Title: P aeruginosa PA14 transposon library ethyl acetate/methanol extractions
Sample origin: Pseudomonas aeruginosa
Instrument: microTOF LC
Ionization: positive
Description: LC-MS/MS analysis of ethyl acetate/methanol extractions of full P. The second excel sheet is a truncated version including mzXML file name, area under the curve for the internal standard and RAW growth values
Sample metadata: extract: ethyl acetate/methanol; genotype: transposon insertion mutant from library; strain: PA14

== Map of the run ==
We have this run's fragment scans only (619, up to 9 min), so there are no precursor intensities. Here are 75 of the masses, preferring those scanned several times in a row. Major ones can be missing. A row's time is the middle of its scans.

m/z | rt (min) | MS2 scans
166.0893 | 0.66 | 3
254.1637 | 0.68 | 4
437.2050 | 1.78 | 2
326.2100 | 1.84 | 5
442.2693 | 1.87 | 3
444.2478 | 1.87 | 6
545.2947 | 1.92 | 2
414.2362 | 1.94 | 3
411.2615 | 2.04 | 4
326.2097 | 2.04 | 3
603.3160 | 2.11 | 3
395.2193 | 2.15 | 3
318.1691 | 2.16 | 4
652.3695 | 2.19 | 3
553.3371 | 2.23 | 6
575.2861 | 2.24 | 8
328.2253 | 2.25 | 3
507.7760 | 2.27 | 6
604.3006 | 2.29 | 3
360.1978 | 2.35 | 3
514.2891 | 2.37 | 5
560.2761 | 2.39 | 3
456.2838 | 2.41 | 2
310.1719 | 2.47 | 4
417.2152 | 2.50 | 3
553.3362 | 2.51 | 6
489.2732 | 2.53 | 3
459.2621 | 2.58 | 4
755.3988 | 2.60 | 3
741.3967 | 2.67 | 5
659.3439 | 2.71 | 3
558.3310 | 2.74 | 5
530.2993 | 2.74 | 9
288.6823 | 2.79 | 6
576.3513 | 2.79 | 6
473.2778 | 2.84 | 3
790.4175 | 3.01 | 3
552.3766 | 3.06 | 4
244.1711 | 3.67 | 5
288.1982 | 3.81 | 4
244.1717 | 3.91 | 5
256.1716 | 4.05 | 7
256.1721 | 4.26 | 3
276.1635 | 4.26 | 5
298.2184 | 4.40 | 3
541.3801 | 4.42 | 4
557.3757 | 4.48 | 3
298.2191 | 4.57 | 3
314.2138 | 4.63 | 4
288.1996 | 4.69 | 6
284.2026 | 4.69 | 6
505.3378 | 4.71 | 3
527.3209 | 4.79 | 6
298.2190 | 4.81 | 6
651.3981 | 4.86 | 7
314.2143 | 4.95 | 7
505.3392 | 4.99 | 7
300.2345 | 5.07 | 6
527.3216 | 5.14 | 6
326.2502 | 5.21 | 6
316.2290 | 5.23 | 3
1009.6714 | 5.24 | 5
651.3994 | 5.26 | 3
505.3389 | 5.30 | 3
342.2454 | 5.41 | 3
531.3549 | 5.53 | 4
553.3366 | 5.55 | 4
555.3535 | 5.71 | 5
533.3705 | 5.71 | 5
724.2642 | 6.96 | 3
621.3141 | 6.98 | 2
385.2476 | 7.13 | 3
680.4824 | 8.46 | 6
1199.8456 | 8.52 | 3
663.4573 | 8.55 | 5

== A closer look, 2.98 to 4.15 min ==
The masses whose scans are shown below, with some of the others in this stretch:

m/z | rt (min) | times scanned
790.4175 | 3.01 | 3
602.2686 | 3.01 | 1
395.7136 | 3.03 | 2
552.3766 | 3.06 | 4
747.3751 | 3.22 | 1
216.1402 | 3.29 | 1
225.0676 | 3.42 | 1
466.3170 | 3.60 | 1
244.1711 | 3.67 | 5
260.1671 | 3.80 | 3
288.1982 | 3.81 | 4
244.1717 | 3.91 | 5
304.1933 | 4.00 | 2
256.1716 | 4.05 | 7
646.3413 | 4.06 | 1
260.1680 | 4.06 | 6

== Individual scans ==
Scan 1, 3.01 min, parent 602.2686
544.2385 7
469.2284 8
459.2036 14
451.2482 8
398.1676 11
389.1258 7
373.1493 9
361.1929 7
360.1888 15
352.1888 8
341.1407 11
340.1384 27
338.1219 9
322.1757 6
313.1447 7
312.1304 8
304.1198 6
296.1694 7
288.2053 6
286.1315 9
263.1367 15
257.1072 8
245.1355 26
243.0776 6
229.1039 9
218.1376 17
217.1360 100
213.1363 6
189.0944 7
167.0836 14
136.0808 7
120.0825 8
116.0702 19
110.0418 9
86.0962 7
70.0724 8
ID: C29H40N5O7S+; most likely C29H39N5O7S as [M+H]+. No structure assigned. This scan alone may not settle the call.
Peak formulas, by exact mass:
- 389.1258: C18H21N4O4S+
- 189.0944: C9H17O2S+
- 136.0808: C5H14NOS+
- 116.0702: C5H10NO2+
- 86.0962: C5H12N+
Ranked candidates for C29H39N5O7S [M+H]+:
- CSCCC(NC(=O)C1CCC(=O)N1)C(=O)N1CCCC1C(=O)NC(Cc1ccccc1)C(=O)N1CCCC1C(=O)O (in silico) 0.18
- none of these 0.82

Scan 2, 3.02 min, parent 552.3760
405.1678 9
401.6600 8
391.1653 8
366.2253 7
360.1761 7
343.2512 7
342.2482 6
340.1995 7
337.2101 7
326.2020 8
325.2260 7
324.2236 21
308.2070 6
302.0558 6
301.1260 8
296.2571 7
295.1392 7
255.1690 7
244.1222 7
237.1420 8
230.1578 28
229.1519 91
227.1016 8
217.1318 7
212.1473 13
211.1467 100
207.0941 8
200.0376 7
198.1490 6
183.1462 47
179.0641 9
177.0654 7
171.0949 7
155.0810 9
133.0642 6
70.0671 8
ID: C28H50N5O6+; most likely C28H49N5O6 as [M+H]+. No structure assigned.
Peak formulas, by exact mass:
- 366.2253: C20H32NO5+
- 342.2482: C16H32N5O3+
- 340.1995: C15H26N5O4+
- 326.2020: C11H28N5O6+
- 324.2236: C12H30N5O5+
- 296.2571: C18H34NO2+
- 295.1392: C13H19N4O4+
- 237.1420: C9H21N2O5+
- 229.1519: C11H21N2O3+
- 227.1016: C10H15N2O4+
- 211.1467: C16H19+
- 198.1490: C11H20NO2+
- 177.0654: C9H9N2O2+
- 155.0810: C7H11N2O2+
- 133.0642: C9H9O+
Ranked candidates for C28H49N5O6 [M+H]+:
- CCC(C)C(N)C(=O)N1CCCC1C(=O)NC(C(=O)N1CCCC1C(=O)NC(C(=O)O)C(C)CC)C(C)CC (in silico) 0.15
- none of these 0.85

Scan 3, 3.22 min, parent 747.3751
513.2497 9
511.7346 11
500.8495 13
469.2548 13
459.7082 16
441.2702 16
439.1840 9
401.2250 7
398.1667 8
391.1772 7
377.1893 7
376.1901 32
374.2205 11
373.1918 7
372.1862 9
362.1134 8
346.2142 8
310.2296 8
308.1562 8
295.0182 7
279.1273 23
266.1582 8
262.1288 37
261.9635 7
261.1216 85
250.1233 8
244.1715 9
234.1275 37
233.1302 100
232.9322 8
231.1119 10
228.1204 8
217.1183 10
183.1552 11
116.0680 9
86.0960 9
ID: C39H51N6O9+; most likely C39H50N6O9 as [M+H]+. No structure assigned. This scan alone may not settle the call.
Peak formulas, by exact mass:
- 310.2296: C20H28N3+
- 308.1562: C10H22N5O6+
- 250.1233: C17H16NO+
- 244.1715: C16H22NO+
- 234.1275: C17H16N+
- 231.1119: C13H15N2O2+
- 86.0960: C5H12N+

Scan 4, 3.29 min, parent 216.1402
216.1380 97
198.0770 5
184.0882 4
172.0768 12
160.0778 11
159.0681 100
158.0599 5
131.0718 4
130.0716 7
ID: [M+H]+ of C14H17NO; best candidate, uncertain: Pseudane V, CCCCCc1cc(=O)c2ccccc2[nH]1. Likely class: Quinolines and derivatives.
Peak formulas, by exact mass:
- 216.1380: C14H18NO+ precursor
- 172.0768: C11H10NO+ loss of C3H8
- 158.0599: C10H8NO+ loss of C4H10
Ranked candidates for C14H17NO [M+H]+:
- Pseudane V, CCCCCc1cc(=O)c2ccccc2[nH]1 0.52
- 2-isopentylquinoline-4-one, CC(C)CCc1cc(=O)c2ccccc2[nH]1 0.10
- none of these 0.38

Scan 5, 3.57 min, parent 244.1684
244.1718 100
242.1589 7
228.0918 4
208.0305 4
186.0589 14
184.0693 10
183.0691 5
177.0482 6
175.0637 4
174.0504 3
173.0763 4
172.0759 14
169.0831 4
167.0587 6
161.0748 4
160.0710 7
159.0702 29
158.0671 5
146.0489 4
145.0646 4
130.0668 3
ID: Best ion formula, uncertain: C16H22NO+.

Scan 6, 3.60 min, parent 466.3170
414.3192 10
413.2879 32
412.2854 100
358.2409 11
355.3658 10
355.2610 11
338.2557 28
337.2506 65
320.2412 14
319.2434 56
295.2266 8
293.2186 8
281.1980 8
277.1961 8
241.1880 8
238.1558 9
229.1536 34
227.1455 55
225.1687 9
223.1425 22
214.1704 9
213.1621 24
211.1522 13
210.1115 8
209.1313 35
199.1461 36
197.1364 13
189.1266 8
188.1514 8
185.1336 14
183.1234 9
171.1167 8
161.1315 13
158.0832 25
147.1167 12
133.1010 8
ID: [M+H]+ of C26H43NO6, probably glycocholic acid, CC(CCC(=O)NCC(=O)O)C1CCC2C3C(O)CC4CC(O)CCC4(C)C3CC(O)C12C. Likely class: Steroids and steroid derivatives.
Peak formulas, by exact mass:
- 412.2854: C26H38NO3+ loss of 3 H2O
- 355.2610: C24H35O2+
- 337.2506: C24H33O+
- 320.2412: C16H34NO5+
- 319.2434: C24H31+
- 295.2266: C18H31O3+
- 227.1455: C16H19O+
- 213.1621: C16H21+
- 210.1115: C11H16NO3+
- 209.1313: C16H17+
- 199.1461: C15H19+
- 189.1266: C13H17O+
- 185.1336: C14H17+
- 171.1167: C13H15+
- 161.1315: C12H17+
- 147.1167: C11H15+
- 133.1010: C10H13+
Ranked candidates for C26H43NO6 [M+H]+:
- glycocholic acid, CC(CCC(=O)NCC(=O)O)C1CCC2C3C(O)CC4CC(O)CCC4(C)C3CC(O)C12C 0.84
- none of these 0.16

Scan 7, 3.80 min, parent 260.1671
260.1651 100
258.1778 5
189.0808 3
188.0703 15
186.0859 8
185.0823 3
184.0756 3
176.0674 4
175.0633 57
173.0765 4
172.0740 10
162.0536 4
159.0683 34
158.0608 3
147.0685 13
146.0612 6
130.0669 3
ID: Likely calcium adduct ion: CaC15H26N+.

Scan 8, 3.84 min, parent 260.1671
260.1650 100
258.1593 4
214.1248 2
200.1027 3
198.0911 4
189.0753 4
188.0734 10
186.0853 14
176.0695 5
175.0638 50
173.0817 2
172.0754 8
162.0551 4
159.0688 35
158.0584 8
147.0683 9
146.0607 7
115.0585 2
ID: Likely calcium adduct ion: CaC15H26N+.

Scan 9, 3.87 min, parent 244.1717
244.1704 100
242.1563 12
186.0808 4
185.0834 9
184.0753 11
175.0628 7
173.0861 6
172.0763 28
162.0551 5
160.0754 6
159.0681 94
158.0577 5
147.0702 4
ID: [M+H]+ of C16H21NO, probably HHQ, CCCCCCCc1cc(=O)c2ccccc2[nH]1. Likely class: Quinolines and derivatives. This scan alone may not settle the call.
Peak formulas, by exact mass:
- 244.1704: C16H22NO+ precursor
- 172.0763: C11H10NO+ (piece *CCc1cc(=O)c2ccccc2[nH]1)
- 160.0754: C10H10NO+ (piece *Cc1cc(=O)c2ccccc2[nH]1)
Ranked candidates for C16H21NO [M+H]+:
- HHQ, CCCCCCCc1cc(=O)c2ccccc2[nH]1 0.87
- none of these 0.13

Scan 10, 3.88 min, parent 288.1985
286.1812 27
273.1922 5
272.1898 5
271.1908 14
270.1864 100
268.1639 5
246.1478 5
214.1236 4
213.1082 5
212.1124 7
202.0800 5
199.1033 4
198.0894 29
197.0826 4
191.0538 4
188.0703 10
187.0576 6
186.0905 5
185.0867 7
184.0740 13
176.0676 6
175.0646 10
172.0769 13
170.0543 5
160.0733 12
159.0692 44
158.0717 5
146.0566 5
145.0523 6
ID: Best ion formula, uncertain: C18H26NO2+. This scan alone may not settle the call.
Peak formulas, by exact mass:
- 270.1864: C18H24NO+ loss of H2O
- 246.1478: C15H20NO2+ loss of C3H6
- 214.1236: C14H16NO+ loss of C4H10O
- 188.0703: C11H10NO2+
- 186.0905: C12H12NO+
- 172.0769: C11H10NO+

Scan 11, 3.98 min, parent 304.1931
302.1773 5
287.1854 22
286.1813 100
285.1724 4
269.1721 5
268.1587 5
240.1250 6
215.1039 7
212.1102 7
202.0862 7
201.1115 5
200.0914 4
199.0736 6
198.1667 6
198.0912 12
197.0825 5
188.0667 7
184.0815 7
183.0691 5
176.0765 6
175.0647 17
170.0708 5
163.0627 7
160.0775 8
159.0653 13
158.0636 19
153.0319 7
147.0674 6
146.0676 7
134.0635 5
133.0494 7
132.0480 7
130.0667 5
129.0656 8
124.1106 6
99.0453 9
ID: Best ion formula, uncertain: C18H26NO3+. This scan alone may not settle the call.
Peak formulas, by exact mass:
- 286.1813: C18H24NO2+ loss of H2O
- 202.0862: C12H12NO2+
- 160.0775: C10H10NO+
- 130.0667: C9H8N+
- 124.1106: C8H14N+
- 99.0453: C5H7O2+

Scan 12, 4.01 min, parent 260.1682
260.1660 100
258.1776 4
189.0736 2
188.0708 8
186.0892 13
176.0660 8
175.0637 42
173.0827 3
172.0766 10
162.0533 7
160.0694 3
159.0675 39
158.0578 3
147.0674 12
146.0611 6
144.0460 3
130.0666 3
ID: Likely calcium adduct ion: CaC15H26N+.

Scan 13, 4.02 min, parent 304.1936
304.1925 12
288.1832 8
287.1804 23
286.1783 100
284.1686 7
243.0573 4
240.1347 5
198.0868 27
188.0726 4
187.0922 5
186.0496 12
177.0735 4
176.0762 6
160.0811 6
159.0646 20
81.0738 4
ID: Best ion formula, uncertain: C18H26NO3+. This scan alone may not settle the call.
Peak formulas, by exact mass:
- 304.1925: C18H26NO3+ precursor
- 286.1783: C18H24NO2+ loss of H2O
- 188.0726: C11H10NO2+

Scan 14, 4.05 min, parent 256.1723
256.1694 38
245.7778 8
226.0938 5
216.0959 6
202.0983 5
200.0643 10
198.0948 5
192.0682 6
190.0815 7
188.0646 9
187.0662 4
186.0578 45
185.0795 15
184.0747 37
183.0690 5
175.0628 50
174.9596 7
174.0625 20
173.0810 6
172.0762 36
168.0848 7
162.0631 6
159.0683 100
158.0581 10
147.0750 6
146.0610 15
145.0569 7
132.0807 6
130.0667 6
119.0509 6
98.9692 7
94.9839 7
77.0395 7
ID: Likely calcium adduct ion: CaC13H28O2+.

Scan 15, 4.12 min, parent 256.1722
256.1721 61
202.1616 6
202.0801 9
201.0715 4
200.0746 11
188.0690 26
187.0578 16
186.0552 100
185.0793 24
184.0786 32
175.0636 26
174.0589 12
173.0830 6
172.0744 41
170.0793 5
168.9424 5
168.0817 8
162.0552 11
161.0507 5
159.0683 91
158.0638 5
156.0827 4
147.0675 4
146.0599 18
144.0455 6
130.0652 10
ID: Best ion formula, uncertain: C17H22NO+. Some main peaks are unassigned, so the spectrum may be mixed.

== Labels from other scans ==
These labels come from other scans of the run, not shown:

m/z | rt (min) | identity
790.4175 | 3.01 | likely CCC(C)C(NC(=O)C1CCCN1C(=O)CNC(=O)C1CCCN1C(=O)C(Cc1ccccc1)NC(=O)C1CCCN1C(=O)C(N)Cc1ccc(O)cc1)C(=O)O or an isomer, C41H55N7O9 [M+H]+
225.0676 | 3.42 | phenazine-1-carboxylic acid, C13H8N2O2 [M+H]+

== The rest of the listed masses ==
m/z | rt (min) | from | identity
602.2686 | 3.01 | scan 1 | probably C29H39N5O7S [M+H]+
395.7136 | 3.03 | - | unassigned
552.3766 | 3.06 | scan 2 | probably C28H49N5O6 [M+H]+
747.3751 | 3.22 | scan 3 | probably C39H50N6O9 [M+H]+
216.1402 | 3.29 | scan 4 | tentatively Pseudane V, C14H17NO [M+H]+
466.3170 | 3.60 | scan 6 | likely glycocholic acid, C26H43NO6 [M+H]+
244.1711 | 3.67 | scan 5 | tentatively C16H22NO+
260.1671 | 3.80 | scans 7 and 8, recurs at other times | probably a calcium adduct ion (perhaps background, or a peak's tail)
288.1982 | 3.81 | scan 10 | tentatively C18H26NO2+
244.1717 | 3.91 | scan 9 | likely HHQ, C16H21NO [M+H]+
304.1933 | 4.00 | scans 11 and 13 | tentatively C18H26NO3+
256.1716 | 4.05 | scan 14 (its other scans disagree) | probably a calcium adduct ion
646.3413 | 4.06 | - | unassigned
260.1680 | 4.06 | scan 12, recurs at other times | probably a calcium adduct ion (perhaps background, or a peak's tail)